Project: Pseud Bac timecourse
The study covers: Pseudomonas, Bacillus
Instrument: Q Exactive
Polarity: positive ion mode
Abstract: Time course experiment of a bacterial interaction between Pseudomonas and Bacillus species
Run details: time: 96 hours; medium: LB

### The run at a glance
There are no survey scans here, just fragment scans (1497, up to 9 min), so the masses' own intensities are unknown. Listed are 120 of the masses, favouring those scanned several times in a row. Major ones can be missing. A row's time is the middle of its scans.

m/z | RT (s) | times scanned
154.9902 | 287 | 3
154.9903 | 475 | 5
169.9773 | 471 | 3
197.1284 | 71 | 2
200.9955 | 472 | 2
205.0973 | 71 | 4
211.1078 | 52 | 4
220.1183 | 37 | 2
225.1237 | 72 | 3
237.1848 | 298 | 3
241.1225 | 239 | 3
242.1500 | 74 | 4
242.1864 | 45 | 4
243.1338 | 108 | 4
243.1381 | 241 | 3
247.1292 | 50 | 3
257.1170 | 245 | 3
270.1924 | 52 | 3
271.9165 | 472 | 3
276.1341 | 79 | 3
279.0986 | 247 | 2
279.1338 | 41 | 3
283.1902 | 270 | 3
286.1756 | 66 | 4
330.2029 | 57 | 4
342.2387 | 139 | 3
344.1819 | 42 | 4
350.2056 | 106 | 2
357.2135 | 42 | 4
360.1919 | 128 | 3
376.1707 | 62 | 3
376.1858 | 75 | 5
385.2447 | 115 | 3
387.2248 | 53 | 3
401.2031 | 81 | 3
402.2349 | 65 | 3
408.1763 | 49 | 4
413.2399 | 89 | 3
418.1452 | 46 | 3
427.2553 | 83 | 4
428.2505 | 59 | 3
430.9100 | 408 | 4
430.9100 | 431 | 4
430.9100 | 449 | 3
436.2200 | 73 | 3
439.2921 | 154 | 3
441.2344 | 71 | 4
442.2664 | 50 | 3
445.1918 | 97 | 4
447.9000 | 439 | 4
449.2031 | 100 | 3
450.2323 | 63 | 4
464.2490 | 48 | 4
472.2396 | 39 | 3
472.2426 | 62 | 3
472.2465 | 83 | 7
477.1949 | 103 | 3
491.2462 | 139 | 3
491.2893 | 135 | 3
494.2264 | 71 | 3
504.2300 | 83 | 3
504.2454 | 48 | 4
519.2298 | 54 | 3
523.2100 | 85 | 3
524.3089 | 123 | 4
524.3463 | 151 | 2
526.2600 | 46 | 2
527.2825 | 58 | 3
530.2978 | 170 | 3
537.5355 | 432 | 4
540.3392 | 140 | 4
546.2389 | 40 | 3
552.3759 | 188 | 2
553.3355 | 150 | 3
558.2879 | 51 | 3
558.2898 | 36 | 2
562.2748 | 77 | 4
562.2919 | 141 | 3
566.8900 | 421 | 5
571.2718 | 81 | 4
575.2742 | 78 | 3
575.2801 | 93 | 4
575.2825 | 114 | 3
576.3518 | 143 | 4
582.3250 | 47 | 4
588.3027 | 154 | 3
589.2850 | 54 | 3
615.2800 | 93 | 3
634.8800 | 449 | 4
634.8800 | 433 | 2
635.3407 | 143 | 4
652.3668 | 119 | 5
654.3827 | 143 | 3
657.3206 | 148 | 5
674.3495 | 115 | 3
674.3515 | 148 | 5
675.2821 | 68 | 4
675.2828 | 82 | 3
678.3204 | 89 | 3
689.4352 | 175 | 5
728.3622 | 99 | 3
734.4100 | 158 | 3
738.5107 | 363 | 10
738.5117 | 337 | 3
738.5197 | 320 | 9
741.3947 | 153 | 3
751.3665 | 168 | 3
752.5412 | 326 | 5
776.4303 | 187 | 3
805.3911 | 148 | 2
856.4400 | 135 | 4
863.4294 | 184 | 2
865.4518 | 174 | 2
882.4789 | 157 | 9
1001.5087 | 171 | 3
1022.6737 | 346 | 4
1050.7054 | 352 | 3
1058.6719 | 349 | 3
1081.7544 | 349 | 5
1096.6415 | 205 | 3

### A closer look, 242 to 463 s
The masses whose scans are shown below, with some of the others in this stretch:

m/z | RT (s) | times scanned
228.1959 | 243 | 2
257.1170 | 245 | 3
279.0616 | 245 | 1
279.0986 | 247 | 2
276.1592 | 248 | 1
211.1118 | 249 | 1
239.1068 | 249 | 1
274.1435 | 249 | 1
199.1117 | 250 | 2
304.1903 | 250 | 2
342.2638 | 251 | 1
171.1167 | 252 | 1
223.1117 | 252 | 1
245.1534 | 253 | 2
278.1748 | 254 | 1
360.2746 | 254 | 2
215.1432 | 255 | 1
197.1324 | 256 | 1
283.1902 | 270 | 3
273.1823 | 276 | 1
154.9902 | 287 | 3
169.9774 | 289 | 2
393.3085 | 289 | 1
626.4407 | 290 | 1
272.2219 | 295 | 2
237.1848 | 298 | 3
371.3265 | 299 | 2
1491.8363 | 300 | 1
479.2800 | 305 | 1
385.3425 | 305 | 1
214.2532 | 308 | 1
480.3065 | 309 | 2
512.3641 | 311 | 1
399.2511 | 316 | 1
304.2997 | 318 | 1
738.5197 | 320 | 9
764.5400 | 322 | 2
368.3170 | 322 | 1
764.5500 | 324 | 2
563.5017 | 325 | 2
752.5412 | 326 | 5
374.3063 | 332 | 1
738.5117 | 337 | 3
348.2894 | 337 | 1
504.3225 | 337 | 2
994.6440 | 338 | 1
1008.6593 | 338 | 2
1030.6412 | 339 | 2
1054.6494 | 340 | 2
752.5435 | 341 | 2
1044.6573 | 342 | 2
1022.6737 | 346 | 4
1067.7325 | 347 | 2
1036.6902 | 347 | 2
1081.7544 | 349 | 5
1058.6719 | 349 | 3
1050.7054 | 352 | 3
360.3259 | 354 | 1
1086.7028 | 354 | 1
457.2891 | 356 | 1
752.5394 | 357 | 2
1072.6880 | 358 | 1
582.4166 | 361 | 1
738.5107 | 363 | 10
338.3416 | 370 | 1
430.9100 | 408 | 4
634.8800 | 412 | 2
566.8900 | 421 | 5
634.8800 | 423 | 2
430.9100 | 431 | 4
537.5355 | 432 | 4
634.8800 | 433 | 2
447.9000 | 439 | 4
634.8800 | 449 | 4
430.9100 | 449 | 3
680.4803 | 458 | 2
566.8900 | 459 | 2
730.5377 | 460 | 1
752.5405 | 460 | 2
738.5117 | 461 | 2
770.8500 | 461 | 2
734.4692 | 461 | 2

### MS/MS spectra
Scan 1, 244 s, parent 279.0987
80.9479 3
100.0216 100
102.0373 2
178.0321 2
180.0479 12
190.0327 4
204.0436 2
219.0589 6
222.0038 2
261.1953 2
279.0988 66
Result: Composition C16H16NaO3+; not identified further. This ion alone may not settle the call. Some main peaks are unassigned, so the spectrum may be mixed.

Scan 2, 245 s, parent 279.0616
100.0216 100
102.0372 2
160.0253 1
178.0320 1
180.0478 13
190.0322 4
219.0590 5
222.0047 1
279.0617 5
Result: Ion formula probably C13H15N2OS2+. (p = 0.61).
Peaks: 100.0216: C4H6NS+ | 180.0478: C9H10NOS+ | 219.0590: C11H11N2OS+ | 279.0617: precursor

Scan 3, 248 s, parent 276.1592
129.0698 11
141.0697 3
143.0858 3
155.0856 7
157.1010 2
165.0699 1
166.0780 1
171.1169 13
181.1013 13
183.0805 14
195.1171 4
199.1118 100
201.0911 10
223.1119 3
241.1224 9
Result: Ion C16H22NO3+, likely [M+NH4]+ of C16H18O3; structure open. (p = 0.99).
Peaks: 129.0698: C10H9+ | 155.0856: C12H11+ | 171.1169: C13H15+ | 181.1013: C14H13+ | 183.0805: C13H11O+ | 195.1171: C15H15+ | 199.1118: C14H15O+ | 201.0911: C13H13O2+ | 241.1224: C16H17O2+

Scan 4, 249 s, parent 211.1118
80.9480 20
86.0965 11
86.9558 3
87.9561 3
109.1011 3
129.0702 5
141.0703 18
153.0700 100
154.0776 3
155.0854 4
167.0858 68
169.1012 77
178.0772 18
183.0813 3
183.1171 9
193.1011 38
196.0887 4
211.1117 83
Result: Level 4: C15H15O+.
Peaks: 129.0702: C10H9+ | 141.0703: C11H9+ | 153.0700: C12H9+ | 167.0858: C13H11+ | 169.1012: C13H13+ | 178.0772: C14H10+• | 183.1171: C14H15+ | 193.1011: C15H13+ | 211.1117: precursor

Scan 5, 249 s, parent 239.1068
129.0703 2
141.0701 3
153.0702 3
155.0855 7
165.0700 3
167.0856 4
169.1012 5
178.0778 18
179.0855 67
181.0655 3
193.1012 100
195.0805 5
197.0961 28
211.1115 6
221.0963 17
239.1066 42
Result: Composition C16H15O2+; not identified further. (p = 0.99).
Peaks: 155.0855: C12H11+ | 169.1012: C13H13+ | 178.0778: C14H10+• | 179.0855: C14H11+ | 193.1012: C15H13+ | 195.0805: C14H11O+ | 197.0961: C14H13O+ | 211.1115: C15H15O+ | 221.0963: C16H13O+ | 239.1066: precursor

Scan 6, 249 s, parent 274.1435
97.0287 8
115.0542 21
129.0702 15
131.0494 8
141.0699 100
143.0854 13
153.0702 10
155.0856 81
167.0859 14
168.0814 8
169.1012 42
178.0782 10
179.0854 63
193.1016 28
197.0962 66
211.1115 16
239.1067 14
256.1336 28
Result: Composition C16H20NO3+; not identified further. (p = 1.00).
Peaks: 97.0287: C5H5O2+ | 115.0542: C9H7+ | 129.0702: C10H9+ | 131.0494: C9H7O+ | 141.0699: C11H9+ | 143.0854: C11H11+ | 153.0702: C12H9+ | 155.0856: C12H11+ | 167.0859: C13H11+ | 168.0814: C12H10N+ | 169.1012: C13H13+ | 179.0854: C14H11+ | 193.1016: C15H13+ | 197.0962: C14H13O+ | 211.1115: C15H15O+ | 239.1067: C16H15O2+ | 256.1336: C16H18NO2+

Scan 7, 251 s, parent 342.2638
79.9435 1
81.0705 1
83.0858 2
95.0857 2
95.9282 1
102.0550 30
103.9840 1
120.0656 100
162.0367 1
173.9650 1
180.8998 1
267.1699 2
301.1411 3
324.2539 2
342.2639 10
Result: Composition C19H36NO4+; not identified further. (p = 1.00). Class: Carboxylic acids and derivatives.
Peaks: 102.0550: C4H8NO2+ | 120.0656: C4H10NO3+ | 342.2639: precursor

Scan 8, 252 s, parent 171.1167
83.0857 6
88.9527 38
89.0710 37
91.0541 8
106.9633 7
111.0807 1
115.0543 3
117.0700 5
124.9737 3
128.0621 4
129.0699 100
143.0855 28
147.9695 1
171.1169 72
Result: Composition C13H15+; not identified further. May be an in-source fragment. (p = 0.96).
Peaks: 83.0857: C6H11+ | 91.0541: C7H7+ | 117.0700: C9H9+ | 129.0699: C10H9+ | 143.0855: C11H11+ | 171.1169: precursor

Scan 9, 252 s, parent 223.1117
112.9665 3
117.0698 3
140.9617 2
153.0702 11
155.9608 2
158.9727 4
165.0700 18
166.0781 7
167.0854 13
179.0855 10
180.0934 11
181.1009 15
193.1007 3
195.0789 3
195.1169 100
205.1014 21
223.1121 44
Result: Appears at about the same time as scan 3, and together they fit one molecule, C16H18O3, as [M+NH4]+ there and [M+H-2H2O]+ here. The ion is then C16H15O+.
Peaks: 153.0702: C12H9+ | 165.0700: C13H9+ | 167.0854: C13H11+ | 179.0855: C14H11+ | 180.0934: C14H12+• | 181.1009: C14H13+ | 195.1169: C15H15+ | 205.1014: C16H13+ | 223.1121: precursor

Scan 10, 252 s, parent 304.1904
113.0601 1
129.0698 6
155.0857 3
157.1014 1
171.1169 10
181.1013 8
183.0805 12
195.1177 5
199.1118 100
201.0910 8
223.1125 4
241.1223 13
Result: The ion is best explained as C18H26NO3+.
Peaks: 129.0698: C10H9+ | 171.1169: C13H15+ | 195.1177: C15H15+ | 199.1118: C14H15O+ | 201.0910: C13H13O2+ | 223.1125: C16H15O+ | 241.1223: C16H17O2+

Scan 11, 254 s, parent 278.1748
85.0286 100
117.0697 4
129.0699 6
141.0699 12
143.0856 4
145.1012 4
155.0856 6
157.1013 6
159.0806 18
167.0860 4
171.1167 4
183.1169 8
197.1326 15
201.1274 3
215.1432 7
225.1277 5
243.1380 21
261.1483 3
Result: Composition C16H24NO3+; not identified further. (p = 1.00).
Peaks: 85.0286: C4H5O2+ | 129.0699: C10H9+ | 141.0699: C11H9+ | 143.0856: C11H11+ | 145.1012: C11H13+ | 157.1013: C12H13+ | 159.0806: C11H11O+ | 183.1169: C14H15+ | 197.1326: C15H17+ | 215.1432: C15H19O+ | 225.1277: C16H17O+ | 243.1380: C16H19O2+

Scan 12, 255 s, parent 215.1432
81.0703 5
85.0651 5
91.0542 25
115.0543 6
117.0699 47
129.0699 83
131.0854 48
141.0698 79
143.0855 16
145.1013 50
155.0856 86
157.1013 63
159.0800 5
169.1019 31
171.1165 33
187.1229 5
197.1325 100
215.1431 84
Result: Composition C15H19O+; not identified further. (p = 1.00).
Peaks: 81.0703: C6H9+ | 85.0651: C5H9O+ | 91.0542: C7H7+ | 115.0543: C9H7+ | 117.0699: C9H9+ | 129.0699: C10H9+ | 131.0854: C10H11+ | 141.0698: C11H9+ | 143.0855: C11H11+ | 145.1013: C11H13+ | 155.0856: C12H11+ | 157.1013: C12H13+ | 159.0800: C11H11O+ | 169.1019: C13H13+ | 171.1165: C13H15+ | 197.1325: C15H17+ | 215.1431: precursor

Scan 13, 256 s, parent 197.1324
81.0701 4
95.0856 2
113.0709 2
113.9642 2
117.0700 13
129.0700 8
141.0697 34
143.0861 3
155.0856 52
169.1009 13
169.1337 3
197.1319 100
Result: Composition C15H17+; not identified further. (p = 1.00).
Peaks: 81.0701: C6H9+ | 95.0856: C7H11+ | 117.0700: C9H9+ | 129.0700: C10H9+ | 141.0697: C11H9+ | 143.0861: C11H11+ | 155.0856: C12H11+ | 169.1009: C13H13+ | 197.1319: precursor

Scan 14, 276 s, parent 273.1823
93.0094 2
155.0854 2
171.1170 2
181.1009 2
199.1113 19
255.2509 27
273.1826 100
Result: Unassigned.

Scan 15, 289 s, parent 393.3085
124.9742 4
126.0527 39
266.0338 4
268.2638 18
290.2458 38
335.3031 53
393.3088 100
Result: [M+Na]+ of C21H42N2O3; probably Myristamidopropyl betaine, CCCCCCCCCCCCCC(=O)NCCC[N+](C)(C)CC(=O)[O-] or a near isomer. (p = 0.74).
Peaks: 126.0527: C4H9NNaO2+ | 268.2638: C17H34NO+ | 290.2458: C17H33NNaO+ | 335.3031: C19H40N2NaO+ | 393.3088: precursor

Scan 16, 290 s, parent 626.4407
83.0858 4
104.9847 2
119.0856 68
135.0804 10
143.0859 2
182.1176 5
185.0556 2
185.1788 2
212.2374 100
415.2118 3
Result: Tentative formulas, best first: C38H60NO6+, score 0.65. Assuming C38H60NO6+: assigned ions: 212.2374 C14H30N+, 182.1176 C10H16NO2+, 135.0804 C9H11O+, 119.0856 C9H11+, 83.0858 C6H11+.

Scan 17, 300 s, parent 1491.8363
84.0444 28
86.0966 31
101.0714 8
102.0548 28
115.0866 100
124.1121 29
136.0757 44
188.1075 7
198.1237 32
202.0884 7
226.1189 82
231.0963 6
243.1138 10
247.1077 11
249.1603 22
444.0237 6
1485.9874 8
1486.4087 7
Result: Ion C74H115N12O20+, likely [M+H]+ of C74H114N12O20; structure open. (p = 0.95).
Peaks: 84.0444: C4H6NO+ | 86.0966: C5H12N+ | 101.0714: C4H9N2O+ | 102.0548: C4H8NO2+ | 115.0866: C5H11N2O+ | 124.1121: C8H14N+ | 136.0757: C8H10NO+ | 188.1075: C12H14NO+ | 198.1237: C9H16N3O2+ | 226.1189: C10H16N3O3+ | 243.1138: C14H15N2O2+ | 247.1077: C13H15N2O3+ | 249.1603: C14H21N2O2+

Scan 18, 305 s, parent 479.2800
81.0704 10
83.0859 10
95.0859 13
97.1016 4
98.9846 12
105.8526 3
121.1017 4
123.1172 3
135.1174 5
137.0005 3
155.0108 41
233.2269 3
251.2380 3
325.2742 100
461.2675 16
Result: Tentative formulas, best first: C25H44NaO5S+, score 0.08. By mass alone: 95.0859 C7H11+, 83.0859 C6H11+, 81.0704 C6H9+.

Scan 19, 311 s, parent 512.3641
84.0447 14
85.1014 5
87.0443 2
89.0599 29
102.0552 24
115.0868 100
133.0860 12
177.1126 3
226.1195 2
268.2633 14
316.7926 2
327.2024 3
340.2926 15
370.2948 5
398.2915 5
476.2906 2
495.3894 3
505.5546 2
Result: By mass alone: 133.0860 C6H13O3+, 115.0868 C5H11N2O+, 102.0552 C4H8NO2+, 89.0599 C4H9O2+, 85.1014 C6H13+, 84.0447 C4H6NO+.

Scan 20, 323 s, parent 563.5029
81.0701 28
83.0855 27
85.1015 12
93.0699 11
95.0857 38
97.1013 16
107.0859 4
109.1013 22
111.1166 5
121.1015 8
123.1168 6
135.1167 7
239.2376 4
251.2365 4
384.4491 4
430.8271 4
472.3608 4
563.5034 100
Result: Ion formula probably C36H67O4+. (p = 0.63).
Peaks: 81.0701: C6H9+ | 83.0855: C6H11+ | 85.1015: C6H13+ | 93.0699: C7H9+ | 95.0857: C7H11+ | 97.1013: C7H13+ | 107.0859: C8H11+ | 109.1013: C8H13+ | 111.1166: C8H15+ | 121.1015: C9H13+ | 123.1168: C9H15+ | 135.1167: C10H15+ | 239.2376: C16H31O+ | 251.2365: C17H31O+ | 563.5034: precursor

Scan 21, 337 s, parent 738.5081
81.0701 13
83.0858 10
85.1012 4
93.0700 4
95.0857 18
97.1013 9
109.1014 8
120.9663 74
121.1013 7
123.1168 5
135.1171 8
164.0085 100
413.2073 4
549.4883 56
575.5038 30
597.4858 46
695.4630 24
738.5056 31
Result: Ion C39H74NNaO8P+, likely [M+Na]+ of C39H74NO8P; structure open. (p = 0.93).
Peaks: 81.0701: C6H9+ | 83.0858: C6H11+ | 93.0700: C7H9+ | 95.0857: C7H11+ | 97.1013: C7H13+ | 109.1014: C8H13+ | 121.1013: C9H13+ | 123.1168: C9H15+ | 135.1171: C10H15+ | 164.0085: C2H8NNaO4P+ | 549.4883: C35H65O4+ | 575.5038: C37H67O4+ | 695.4630: C37H69NaO8P+ | 738.5056: precursor

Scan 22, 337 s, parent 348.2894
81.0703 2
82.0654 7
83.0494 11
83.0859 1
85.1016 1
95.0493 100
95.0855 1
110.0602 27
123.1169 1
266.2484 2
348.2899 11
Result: Composition C22H38NO2+; not identified further. (p = 1.00).
Peaks: 82.0654: C5H8N+ | 83.0494: C5H7O+ | 95.0493: C6H7O+ | 110.0602: C6H8NO+ | 348.2899: precursor

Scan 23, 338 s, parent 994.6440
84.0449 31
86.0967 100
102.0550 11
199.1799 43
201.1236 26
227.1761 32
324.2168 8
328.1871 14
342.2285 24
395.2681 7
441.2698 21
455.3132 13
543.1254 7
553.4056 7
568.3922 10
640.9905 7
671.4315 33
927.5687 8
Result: Ion C50H88N7O13+, likely [M+H]+ of C50H87N7O13; structure open. (p = 0.92). Class: Peptidomimetics.
Peaks: 84.0449: C4H6NO+ | 86.0967: C5H12N+ | 102.0550: C4H8NO2+ | 199.1799: C11H23N2O+ | 201.1236: C9H17N2O3+ | 227.1761: C12H23N2O2+ | 324.2168: C18H30NO4+ | 568.3922: C25H54N5O9+
Chance of each structure for C50H87N7O13 [M+H]+: CC(C)CCCCCCCC1CC(=O)NC(CCC(=O)O)C(=O)NC(CC(C)C)C(=O)NC(CC(C)C)C(=O)NC(C(C)C)C(=O)NC(CC(=O)O)C(=O)NC(CC(C)C)C(=O)NC(C(C)C)C(=O)O1: 0.46 | CCC(C)CCCCCCC1CC(=O)NC(CCC(=O)O)C(=O)NC(CC(C)C)C(=O)NC(CC(C)C)C(=O)NC(C(C)C)C(=O)NC(CC(=O)O)C(=O)NC(CC(C)C)C(=O)NC(C(C)C)C(=O)O1: 0.12 | Lipopeptide NO, CC(C)CCCCCCC1CC(=O)NC(CCC(=O)O)C(=O)NC(CC(C)C)C(=O)NC(CC(C)C)C(=O)NC(C(C)C)C(=O)NC(CC(=O)O)C(=O)NC(CC(C)C)C(=O)NC(CC(C)C)C(=O)O1: 0.05 | none of these: 0.37

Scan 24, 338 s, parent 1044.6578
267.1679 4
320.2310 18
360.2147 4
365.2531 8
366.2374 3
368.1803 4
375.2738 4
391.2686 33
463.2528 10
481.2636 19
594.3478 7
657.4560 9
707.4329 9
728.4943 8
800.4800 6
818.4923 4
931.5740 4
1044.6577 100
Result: [M+Na]+ of Surfactin B (C52H91N7O13); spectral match. CC(C)CCCCCCCCC1CC(=O)NC(CCC(=O)O)C(=O)NC(CC(C)C)C(=O)NC(CC(C)C)C(=O)NC(C(C)C)C(=O)NC(CC(=O)O)C(=O)NC(CC(C)C)C(=O)NC(CC(C)C)C(=O)O1 The spectrum does not place double bonds or branches.
Peaks: 267.1679: C12H24N2NaO3+ | 320.2310: C16H31N3NaO2+ | 1044.6577: precursor

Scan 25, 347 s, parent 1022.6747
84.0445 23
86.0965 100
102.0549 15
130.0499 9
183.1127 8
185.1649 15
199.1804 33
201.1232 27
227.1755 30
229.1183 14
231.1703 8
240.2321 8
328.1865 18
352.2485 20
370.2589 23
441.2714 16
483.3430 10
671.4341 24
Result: Comes out with scan 24, and together they fit one molecule, C52H91N7O13, as [M+Na]+ there and [M+H]+ here. That would make the ion C52H92N7O13+.
Peaks: 84.0445: C4H6NO+ | 86.0965: C5H12N+ | 102.0549: C4H8NO2+ | 130.0499: C5H8NO3+ | 183.1127: C9H15N2O2+ | 185.1649: C10H21N2O+ | 199.1804: C11H23N2O+ | 201.1232: C9H17N2O3+ | 227.1755: C12H23N2O2+ | 229.1183: C10H17N2O4+ | 231.1703: C11H23N2O3+ | 240.2321: C15H30NO+ | 328.1865: C15H26N3O5+
Chance of each structure for C52H91N7O13 [M+H]+: CC(C)CCCCCCCCCC1CC(=O)NC(CCC(=O)O)C(=O)NC(CC(C)C)C(=O)NC(CC(C)C)C(=O)NC(C(C)C)C(=O)NC(CC(=O)O)C(=O)NC(CC(C)C)C(=O)NC(C(C)C)C(=O)O1: 0.44 | CCC(C)CCCCCCCCC1CC(=O)NC(CCC(=O)O)C(=O)NC(CC(C)C)C(=O)NC(CC(C)C)C(=O)NC(C(C)C)C(=O)NC(CC(=O)O)C(=O)NC(CC(C)C)C(=O)NC(C(C)C)C(=O)O1: 0.12 | CCCCCCCCCCCCCC1OC(=O)C(CC(C)C)NC(=O)C(CC(C)C)NC(=O)C(CC(=O)O)NC(=O)C(C(C)C)NC(=O)C(CC(C)C)NC(=O)C(C(C)C)NC(=O)C(CCC(=O)O)NC1=O: 0.04 | none of these: 0.40

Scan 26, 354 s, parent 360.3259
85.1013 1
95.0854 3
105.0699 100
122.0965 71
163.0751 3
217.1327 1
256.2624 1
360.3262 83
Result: Ion C24H42NO+, likely [M+H]+ of C24H41NO; structure open. (p = 1.00).
Peaks: 105.0699: C8H9+ | 122.0965: C8H12N+ | 360.3262: precursor

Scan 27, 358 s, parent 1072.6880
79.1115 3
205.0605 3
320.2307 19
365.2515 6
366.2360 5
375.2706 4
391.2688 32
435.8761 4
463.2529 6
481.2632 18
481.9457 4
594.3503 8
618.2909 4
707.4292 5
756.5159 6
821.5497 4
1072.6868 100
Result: [M+Na]+ of C54H95N7O13: Surfactin D, CC(C)CCCCCCCCCCC1CC(=O)NC(CCC(=O)O)C(=O)NC(CC(C)C)C(=O)NC(CC(C)C)C(=O)NC(C(C)C)C(=O)NC(CC(=O)O)C(=O)NC(CC(C)C)C(=O)NC(CC(C)C)C(=O)O1, or an isomer much like it. (p = 0.90). Class: Peptidomimetics.
Peaks: 205.0605: C10H9N2O3+ | 320.2307: C16H31N3NaO2+ | 1072.6868: precursor
Chance of each structure for C54H95N7O13 [M+Na]+: Surfactin D, CC(C)CCCCCCCCCCC1CC(=O)NC(CCC(=O)O)C(=O)NC(CC(C)C)C(=O)NC(CC(C)C)C(=O)NC(C(C)C)C(=O)NC(CC(=O)O)C(=O)NC(CC(C)C)C(=O)NC(CC(C)C)C(=O)O1: 0.08 | CCCC1NC(=O)C(CCC(=O)O)NC(=O)CC(CCCCCCCCCCCC(C)C)OC(=O)C(C(C)C)NC(=O)C(CC(C)C)NC(=O)C(CC(=O)O)NC(=O)C(CC(C)C)NC(=O)C(CC(C)C)NC1=O: 0.04 | none of these: 0.88

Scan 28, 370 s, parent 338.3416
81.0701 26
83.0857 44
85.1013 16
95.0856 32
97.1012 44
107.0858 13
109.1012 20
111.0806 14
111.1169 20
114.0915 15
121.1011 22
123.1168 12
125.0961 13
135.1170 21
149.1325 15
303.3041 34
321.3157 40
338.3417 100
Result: Ion C22H44NO+, likely [M+H]+ of C22H43NO; structure open. (p = 0.96).
Peaks: 81.0701: C6H9+ | 83.0857: C6H11+ | 85.1013: C6H13+ | 95.0856: C7H11+ | 97.1012: C7H13+ | 107.0858: C8H11+ | 109.1012: C8H13+ | 111.0806: C7H11O+ | 111.1169: C8H15+ | 114.0915: C6H12NO+ | 121.1011: C9H13+ | 123.1168: C9H15+ | 125.0961: C8H13O+ | 135.1170: C10H15+ | 149.1325: C11H17+ | 303.3041: C22H39+ | 321.3157: C22H41O+ | 338.3417: precursor

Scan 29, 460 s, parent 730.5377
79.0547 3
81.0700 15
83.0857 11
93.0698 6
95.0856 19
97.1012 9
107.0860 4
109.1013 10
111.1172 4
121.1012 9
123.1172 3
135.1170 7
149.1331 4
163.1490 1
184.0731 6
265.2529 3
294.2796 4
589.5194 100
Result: Composition C40H77NO8P+; not identified further. (p = 1.00).
Peaks: 81.0700: C6H9+ | 83.0857: C6H11+ | 93.0698: C7H9+ | 95.0856: C7H11+ | 97.1012: C7H13+ | 107.0860: C8H11+ | 109.1013: C8H13+ | 121.1012: C9H13+ | 135.1170: C10H15+ | 184.0731: C5H15NO4P+ | 294.2796: C19H36NO+ | 589.5194: C38H69O4+

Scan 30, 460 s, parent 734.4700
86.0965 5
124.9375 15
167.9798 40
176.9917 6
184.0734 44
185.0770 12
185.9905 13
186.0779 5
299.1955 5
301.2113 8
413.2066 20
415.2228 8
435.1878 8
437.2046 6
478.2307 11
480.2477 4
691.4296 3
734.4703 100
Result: Tentative formulas, best first: C34H70N3NaO10P+, score 0.12. By mass alone: 86.0965 C5H12N+.

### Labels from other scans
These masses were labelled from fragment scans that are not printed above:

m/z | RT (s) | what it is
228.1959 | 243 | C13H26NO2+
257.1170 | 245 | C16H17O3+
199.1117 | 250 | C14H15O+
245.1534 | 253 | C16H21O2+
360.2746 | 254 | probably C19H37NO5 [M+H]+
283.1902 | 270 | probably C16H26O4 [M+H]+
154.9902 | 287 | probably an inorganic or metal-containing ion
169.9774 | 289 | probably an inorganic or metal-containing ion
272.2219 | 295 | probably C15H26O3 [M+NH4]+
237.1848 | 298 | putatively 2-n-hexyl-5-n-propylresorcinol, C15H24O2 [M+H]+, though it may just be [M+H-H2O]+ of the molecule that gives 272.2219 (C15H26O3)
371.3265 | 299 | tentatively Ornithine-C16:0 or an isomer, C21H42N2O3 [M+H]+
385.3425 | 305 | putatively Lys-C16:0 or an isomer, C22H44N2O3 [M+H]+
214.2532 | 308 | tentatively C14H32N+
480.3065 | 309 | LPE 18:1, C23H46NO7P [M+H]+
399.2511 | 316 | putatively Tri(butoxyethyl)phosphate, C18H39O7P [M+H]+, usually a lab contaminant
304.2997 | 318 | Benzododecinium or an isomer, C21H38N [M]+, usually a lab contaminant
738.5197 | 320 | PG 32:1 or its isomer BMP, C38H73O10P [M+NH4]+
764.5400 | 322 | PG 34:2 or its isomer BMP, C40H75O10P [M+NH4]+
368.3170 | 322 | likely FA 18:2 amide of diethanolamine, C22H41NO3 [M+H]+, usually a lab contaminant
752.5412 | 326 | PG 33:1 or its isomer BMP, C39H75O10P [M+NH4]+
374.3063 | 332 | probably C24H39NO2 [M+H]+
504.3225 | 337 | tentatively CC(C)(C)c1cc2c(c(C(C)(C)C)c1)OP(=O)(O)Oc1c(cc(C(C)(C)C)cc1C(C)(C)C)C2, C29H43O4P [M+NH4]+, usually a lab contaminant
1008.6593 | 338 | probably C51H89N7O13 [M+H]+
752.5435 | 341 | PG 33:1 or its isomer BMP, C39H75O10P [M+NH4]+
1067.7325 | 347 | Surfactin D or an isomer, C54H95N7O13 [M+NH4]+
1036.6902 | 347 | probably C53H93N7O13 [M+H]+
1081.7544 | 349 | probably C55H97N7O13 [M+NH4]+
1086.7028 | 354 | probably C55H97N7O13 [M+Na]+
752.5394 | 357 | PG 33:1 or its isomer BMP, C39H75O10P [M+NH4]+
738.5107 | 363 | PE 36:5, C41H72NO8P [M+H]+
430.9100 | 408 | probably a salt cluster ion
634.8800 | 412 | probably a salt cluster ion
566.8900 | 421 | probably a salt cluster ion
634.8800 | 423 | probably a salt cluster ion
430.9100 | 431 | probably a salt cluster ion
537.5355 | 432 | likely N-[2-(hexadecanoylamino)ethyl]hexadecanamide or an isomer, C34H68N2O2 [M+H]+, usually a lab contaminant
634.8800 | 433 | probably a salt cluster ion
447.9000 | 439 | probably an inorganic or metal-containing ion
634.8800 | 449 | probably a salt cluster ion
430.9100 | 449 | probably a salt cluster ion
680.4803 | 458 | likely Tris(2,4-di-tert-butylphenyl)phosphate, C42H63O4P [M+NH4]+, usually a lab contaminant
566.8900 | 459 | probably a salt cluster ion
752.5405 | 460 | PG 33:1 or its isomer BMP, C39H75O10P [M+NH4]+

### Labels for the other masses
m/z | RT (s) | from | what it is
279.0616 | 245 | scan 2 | tentatively C13H15N2OS2+
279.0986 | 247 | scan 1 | probably C16H16NaO3+ (the spectrum may be mixed)
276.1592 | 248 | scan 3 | probably C16H18O3 [M+NH4]+
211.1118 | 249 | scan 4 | C15H15O+
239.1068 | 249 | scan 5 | C16H15O2+
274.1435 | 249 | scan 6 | C16H20NO3+
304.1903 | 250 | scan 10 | C18H26NO3+
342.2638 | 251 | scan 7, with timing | probably [M+H-H2O]+ of the molecule that gives 360.2746 (C19H37NO5)
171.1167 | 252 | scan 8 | probably C13H15+
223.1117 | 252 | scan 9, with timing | probably [M+H-2H2O]+ of the molecule that gives 276.1592 (C16H18O3)
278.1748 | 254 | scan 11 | C16H24NO3+
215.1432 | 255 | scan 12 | C15H19O+
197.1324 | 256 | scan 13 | C15H17+
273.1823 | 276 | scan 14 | unassigned
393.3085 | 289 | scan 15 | likely Myristamidopropyl betaine or an isomer, C21H42N2O3 [M+Na]+, usually a lab contaminant
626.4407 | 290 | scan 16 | unassigned
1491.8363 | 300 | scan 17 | probably C74H114N12O20 [M+H]+
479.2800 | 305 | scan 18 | unassigned
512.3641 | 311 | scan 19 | unassigned
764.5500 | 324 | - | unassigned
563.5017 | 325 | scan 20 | tentatively C36H67O4+
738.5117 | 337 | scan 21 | probably C39H74NO8P [M+Na]+
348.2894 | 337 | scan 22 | C22H38NO2+
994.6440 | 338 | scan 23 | probably C50H87N7O13 [M+H]+
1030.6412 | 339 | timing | probably [M+Na]+ of the molecule that gives 1008.6593 (C51H89N7O13)
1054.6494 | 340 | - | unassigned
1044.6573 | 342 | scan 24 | putatively Surfactin B or an isomer, C52H91N7O13 [M+Na]+
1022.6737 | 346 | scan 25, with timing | probably [M+H]+ of the molecule that gives 1044.6573 (putatively Surfactin B or an isomer)
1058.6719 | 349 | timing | probably [M+Na]+ of the molecule that gives 1036.6902 (C53H93N7O13)
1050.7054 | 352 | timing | probably [M+H]+ of the molecule that gives 1067.7325 (Surfactin D or an isomer)
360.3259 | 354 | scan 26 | probably C24H41NO [M+H]+
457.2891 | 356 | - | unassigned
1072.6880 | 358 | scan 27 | Surfactin D or an isomer, C54H95N7O13 [M+Na]+
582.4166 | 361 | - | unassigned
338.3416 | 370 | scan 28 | probably C22H43NO [M+H]+
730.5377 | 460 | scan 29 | C40H77NO8P+
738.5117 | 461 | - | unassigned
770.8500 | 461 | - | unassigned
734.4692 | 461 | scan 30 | unassigned

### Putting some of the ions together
- At 248 s, 2 masses probably come from one molecule, C16H18O3: 276.1592 [M+NH4]+ and 223.1117 [M+H-2H2O]+.
- At 254 s, 2 masses probably come from one molecule, C19H37NO5: 360.2746 [M+H]+ and 342.2638 [M+H-H2O]+.
- At 338 s, 2 masses probably come from one molecule, C51H89N7O13: 1008.6593 [M+H]+ and 1030.6412 [M+Na]+.
- At 342 s, 2 masses probably come from one molecule, putatively Surfactin B or an isomer (C52H91N7O13): 1044.6573 [M+Na]+ and 1022.6737 [M+H]+.
- At 347 s, 2 masses probably come from one molecule, Surfactin D or an isomer (C54H95N7O13): 1067.7325 [M+NH4]+ and 1050.7054 [M+H]+.
- At 347 s, 2 masses probably come from one molecule, C53H93N7O13: 1036.6902 [M+H]+ and 1058.6719 [M+Na]+.